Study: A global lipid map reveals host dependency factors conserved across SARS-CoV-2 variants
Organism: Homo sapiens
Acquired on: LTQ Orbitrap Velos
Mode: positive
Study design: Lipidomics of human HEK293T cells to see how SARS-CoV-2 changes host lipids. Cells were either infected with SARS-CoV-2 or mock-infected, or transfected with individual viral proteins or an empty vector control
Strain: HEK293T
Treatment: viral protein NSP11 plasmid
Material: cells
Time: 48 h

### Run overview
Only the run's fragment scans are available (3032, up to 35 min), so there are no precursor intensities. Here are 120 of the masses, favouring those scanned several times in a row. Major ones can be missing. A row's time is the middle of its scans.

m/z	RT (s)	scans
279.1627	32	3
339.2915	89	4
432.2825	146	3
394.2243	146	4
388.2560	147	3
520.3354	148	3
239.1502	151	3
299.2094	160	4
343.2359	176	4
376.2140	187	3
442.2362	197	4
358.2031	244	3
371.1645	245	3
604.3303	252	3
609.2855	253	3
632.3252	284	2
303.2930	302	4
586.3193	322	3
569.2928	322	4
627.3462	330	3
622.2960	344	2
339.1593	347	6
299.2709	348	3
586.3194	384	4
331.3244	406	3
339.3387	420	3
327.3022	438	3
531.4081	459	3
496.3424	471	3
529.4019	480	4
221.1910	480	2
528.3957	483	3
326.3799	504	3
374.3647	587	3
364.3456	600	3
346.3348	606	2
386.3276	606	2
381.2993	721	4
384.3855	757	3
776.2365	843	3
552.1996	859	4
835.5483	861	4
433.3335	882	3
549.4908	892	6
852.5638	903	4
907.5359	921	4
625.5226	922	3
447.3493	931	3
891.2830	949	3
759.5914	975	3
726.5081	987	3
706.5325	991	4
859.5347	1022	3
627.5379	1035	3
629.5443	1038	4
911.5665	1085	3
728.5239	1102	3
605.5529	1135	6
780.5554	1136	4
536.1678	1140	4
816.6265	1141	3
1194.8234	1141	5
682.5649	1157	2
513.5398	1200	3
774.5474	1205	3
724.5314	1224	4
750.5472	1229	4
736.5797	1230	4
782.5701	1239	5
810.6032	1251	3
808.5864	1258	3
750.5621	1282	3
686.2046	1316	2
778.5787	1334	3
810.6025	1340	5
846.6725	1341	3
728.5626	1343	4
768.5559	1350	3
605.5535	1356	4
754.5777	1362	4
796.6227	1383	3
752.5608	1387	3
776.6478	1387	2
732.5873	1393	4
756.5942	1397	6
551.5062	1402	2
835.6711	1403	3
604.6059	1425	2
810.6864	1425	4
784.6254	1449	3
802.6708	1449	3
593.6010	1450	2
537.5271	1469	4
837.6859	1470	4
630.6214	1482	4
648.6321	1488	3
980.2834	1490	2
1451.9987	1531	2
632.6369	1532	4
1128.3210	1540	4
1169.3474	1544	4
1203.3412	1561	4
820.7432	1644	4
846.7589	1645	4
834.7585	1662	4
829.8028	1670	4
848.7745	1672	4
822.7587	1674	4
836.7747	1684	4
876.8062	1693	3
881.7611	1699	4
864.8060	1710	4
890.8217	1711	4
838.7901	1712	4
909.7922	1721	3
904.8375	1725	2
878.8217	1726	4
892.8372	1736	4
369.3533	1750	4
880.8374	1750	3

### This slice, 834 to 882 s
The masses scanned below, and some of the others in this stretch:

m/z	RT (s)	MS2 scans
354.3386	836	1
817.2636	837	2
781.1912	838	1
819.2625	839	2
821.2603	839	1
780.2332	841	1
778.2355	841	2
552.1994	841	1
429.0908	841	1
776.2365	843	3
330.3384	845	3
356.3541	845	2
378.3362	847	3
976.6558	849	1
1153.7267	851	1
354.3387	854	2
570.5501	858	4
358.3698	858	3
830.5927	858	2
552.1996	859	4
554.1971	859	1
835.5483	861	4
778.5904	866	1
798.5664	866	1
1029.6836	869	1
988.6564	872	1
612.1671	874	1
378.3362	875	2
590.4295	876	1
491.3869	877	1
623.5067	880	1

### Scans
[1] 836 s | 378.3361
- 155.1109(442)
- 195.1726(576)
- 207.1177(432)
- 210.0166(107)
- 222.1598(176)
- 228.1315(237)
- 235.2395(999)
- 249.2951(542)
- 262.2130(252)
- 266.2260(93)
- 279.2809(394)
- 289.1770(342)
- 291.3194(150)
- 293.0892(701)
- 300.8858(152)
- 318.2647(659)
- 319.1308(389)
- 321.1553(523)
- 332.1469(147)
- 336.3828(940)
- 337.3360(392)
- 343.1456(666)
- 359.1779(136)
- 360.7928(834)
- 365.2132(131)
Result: The ion is C22H45NNaO2+. This ion alone may not settle the call. Some main peaks are unassigned, so the spectrum may be mixed.

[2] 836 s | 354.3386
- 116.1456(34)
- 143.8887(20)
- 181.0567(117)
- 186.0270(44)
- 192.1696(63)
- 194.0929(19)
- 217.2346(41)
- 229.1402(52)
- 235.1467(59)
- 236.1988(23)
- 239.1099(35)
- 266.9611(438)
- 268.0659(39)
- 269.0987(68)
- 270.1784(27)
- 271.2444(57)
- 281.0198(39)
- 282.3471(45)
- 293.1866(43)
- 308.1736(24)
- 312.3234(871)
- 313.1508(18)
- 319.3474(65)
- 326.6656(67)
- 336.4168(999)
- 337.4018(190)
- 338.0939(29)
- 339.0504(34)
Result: Tentative composition C22H44NO2+. This scan alone may not settle the call. Some main peaks are unassigned, so the spectrum may be mixed.

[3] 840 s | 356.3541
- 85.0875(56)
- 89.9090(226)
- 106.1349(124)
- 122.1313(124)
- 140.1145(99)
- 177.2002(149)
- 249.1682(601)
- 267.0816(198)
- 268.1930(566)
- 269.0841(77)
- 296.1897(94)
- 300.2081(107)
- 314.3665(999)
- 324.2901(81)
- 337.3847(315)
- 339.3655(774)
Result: The ion is C22H46NO2+. This scan alone may not settle the call. Some main peaks are unassigned, so the spectrum may be mixed.

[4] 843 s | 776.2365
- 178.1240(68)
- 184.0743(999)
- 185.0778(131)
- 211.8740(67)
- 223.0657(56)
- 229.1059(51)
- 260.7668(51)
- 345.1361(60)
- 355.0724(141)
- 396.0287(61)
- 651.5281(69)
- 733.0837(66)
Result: Likely siloxane background ion. This scan alone may not settle the call. Confidence 0.93.

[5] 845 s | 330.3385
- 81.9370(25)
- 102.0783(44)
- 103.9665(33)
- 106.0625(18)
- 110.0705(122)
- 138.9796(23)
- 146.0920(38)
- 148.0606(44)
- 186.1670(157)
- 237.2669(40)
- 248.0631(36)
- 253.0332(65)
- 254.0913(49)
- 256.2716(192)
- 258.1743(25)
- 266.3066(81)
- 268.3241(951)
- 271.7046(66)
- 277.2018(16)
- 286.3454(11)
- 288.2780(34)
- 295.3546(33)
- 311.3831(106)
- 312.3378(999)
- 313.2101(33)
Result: The ion is C20H44NO2+. This scan alone may not settle the call. Some main peaks are unassigned, so the spectrum may be mixed.

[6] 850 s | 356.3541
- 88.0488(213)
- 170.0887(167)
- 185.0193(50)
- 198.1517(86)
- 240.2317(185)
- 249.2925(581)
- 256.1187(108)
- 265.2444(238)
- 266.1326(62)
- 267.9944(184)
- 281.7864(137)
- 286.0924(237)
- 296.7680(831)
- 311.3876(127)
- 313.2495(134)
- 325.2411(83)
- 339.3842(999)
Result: Tentative composition C22H46NO2+. Some main peaks are unassigned, so the spectrum may be mixed.

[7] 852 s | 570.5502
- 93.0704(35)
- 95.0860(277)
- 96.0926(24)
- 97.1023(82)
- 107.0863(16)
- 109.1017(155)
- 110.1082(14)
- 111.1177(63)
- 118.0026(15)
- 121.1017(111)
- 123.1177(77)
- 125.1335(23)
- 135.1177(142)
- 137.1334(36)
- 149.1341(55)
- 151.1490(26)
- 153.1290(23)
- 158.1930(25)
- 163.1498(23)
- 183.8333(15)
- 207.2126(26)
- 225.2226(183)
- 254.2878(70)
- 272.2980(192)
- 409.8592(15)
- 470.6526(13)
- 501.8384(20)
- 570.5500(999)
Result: By mass alone: 135.1177 C10H15+, 123.1177 C9H15+, 121.1017 C9H13+, 109.1017 C8H13+, 95.0860 C7H11+.

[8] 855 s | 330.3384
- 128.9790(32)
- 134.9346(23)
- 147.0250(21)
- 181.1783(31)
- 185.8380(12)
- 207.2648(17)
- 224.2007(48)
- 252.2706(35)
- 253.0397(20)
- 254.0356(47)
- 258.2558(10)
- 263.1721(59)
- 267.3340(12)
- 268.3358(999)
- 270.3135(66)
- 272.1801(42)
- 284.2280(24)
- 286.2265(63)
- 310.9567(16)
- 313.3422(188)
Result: Tentative composition C20H44NO2+. This scan alone may not settle the call.

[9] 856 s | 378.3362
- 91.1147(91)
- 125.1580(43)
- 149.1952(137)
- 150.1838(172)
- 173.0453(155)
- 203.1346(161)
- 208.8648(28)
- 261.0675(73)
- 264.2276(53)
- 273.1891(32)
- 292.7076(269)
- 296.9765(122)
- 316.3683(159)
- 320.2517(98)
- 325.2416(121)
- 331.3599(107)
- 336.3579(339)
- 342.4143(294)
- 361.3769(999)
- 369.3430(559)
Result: Tentative composition C22H45NNaO2+. This ion alone may not settle the call. Some main peaks are unassigned, so the spectrum may be mixed.

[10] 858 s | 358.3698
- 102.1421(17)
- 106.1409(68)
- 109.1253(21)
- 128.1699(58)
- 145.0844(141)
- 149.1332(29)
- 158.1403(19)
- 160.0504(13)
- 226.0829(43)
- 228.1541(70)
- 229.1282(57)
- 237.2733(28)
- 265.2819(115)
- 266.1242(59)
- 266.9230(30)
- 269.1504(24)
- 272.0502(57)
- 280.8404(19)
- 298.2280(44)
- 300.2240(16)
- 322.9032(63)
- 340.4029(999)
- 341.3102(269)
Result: The ion is C22H48NO2+. This scan alone may not settle the call.

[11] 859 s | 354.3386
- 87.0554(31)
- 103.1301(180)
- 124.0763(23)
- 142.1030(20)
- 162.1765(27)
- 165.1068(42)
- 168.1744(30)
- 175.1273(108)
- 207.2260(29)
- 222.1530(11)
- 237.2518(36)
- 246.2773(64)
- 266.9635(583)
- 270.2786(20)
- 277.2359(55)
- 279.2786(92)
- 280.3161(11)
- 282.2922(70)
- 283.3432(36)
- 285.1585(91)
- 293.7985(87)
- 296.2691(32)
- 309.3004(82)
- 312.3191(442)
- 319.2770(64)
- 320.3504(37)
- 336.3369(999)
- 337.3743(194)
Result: Tentative composition C22H44NO2+. This scan alone may not settle the call. Some main peaks are unassigned, so the spectrum may be mixed.

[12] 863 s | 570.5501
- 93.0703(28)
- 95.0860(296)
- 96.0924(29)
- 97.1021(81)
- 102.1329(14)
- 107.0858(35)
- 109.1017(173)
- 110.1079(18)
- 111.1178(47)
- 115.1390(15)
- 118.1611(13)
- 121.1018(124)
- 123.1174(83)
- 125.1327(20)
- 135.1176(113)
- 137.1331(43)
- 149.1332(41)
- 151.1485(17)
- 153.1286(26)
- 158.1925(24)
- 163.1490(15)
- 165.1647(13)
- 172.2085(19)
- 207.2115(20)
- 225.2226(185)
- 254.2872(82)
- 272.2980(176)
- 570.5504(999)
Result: By mass alone: 135.1176 C10H15+, 123.1174 C9H15+, 121.1018 C9H13+, 109.1017 C8H13+, 95.0860 C7H11+.

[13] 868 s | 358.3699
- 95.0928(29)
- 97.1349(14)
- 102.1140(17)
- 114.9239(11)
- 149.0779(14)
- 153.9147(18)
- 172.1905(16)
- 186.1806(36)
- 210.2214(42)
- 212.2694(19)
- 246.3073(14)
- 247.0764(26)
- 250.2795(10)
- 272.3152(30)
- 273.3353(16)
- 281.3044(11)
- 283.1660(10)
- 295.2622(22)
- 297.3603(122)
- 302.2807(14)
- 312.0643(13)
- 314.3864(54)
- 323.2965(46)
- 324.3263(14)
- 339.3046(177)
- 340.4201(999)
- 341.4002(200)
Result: Tentative composition C22H48NO2+. Some main peaks are unassigned, so the spectrum may be mixed.

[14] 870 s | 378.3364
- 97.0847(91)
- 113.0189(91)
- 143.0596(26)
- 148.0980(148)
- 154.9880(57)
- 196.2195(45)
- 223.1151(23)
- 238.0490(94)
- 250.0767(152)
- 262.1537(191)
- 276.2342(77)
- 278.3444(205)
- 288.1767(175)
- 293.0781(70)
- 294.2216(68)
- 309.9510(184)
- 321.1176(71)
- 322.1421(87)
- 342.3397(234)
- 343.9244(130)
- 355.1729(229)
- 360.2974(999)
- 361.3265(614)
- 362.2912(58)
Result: The ion is C22H45NNaO2+. This ion alone may not settle the call. Some main peaks are unassigned, so the spectrum may be mixed.

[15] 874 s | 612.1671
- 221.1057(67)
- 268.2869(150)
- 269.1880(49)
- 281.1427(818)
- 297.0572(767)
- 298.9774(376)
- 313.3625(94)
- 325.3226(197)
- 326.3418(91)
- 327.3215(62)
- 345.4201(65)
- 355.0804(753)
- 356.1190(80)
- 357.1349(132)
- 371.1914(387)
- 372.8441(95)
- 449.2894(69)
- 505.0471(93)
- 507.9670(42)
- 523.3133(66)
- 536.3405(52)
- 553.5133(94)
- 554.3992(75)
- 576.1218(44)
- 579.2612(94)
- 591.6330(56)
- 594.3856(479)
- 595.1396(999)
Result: Likely siloxane background ion. This scan alone may not settle the call. Confidence 0.93.

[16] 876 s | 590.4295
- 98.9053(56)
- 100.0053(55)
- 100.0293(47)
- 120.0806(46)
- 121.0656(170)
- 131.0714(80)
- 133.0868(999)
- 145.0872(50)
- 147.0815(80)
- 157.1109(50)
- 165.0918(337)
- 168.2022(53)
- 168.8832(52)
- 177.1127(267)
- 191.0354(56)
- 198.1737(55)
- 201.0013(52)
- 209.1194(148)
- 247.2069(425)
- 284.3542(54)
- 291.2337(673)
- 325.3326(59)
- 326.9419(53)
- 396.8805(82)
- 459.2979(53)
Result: Tentatively CCCCCCCCCc1ccc(OCCOCCOCCOCCOCCOCCOCCOCCO)cc1 or a related isomer (C31H56O9, [M+NH4]+). Confidence 0.52.
Ranked candidates for C31H56O9 [M+NH4]+:
  CCCCCCCCCc1ccc(OCCOCCOCCOCCOCCOCCOCCOCCO)cc1 (0.33)
  CCC(C)CCC(CC)c1ccc(OCCOCCOCCOCCOCCOCCOCCOCCO)cc1 (0.04)
  CCCCCCC(C)(C)c1ccc(OCCOCCOCCOCCOCCOCCOCCOCCO)cc1 (0.04)
  CCCCC(CCCC)c1ccc(OCCOCCOCCOCCOCCOCCOCCOCCO)cc1 (0.03)
  something else (0.56)

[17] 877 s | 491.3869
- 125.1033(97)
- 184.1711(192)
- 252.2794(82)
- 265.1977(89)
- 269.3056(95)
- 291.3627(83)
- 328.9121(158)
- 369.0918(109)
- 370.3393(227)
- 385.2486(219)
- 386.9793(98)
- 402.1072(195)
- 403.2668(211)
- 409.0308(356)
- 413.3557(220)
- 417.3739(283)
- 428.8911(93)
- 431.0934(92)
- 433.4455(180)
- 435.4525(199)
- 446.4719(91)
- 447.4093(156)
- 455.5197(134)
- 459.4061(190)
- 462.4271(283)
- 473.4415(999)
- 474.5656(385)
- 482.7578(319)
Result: The ion is C29H51N2O4+. This scan alone may not settle the call. Some main peaks are unassigned, so the spectrum may be mixed.

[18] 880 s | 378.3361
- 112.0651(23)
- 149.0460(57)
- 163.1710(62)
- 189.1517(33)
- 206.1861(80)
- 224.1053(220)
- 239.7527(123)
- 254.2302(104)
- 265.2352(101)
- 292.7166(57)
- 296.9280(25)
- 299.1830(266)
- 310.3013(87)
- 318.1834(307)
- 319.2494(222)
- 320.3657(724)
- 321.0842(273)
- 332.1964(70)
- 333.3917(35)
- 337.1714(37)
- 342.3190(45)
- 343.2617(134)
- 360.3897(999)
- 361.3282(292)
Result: Tentative composition C22H45NNaO2+. This ion alone may not settle the call. Some main peaks are unassigned, so the spectrum may be mixed.

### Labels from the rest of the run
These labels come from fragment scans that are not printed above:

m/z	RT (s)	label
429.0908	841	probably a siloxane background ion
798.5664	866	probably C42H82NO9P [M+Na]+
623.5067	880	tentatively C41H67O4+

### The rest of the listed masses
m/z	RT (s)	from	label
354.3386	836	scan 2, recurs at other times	tentatively C22H44NO2+ (the spectrum may be mixed) (perhaps background, or a peak's tail)
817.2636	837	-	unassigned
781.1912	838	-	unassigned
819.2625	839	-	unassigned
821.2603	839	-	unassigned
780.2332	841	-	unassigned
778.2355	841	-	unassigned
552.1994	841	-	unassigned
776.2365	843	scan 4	probably a siloxane background ion
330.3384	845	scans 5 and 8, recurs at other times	probably C20H44NO2+ (the spectrum may be mixed) (perhaps background, or a peak's tail)
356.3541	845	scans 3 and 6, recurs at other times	probably C22H46NO2+ (the spectrum may be mixed) (perhaps background, or a peak's tail)
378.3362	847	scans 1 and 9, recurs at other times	probably C22H45NNaO2+ (the spectrum may be mixed) (perhaps background, or a peak's tail)
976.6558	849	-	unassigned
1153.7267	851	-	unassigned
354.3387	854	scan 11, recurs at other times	tentatively C22H44NO2+ (the spectrum may be mixed) (perhaps background, or a peak's tail)
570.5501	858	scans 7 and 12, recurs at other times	unassigned (perhaps background, or a peak's tail)
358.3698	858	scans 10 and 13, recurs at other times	probably C22H48NO2+ (perhaps background, or a peak's tail)
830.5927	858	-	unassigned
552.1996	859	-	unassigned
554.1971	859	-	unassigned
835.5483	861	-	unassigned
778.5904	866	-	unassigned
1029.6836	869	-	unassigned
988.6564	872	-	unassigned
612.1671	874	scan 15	probably a siloxane background ion
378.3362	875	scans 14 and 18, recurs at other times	probably C22H45NNaO2+ (the spectrum may be mixed) (perhaps background, or a peak's tail)
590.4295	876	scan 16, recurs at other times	tentatively CCCCCCCCCc1ccc(OCCOCCOCCOCCOCCOCCOCCOCCO)cc1 or an isomer, C31H56O9 [M+NH4]+, usually a lab contaminant (perhaps background, or a peak's tail)
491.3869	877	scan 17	probably C29H51N2O4+ (the spectrum may be mixed)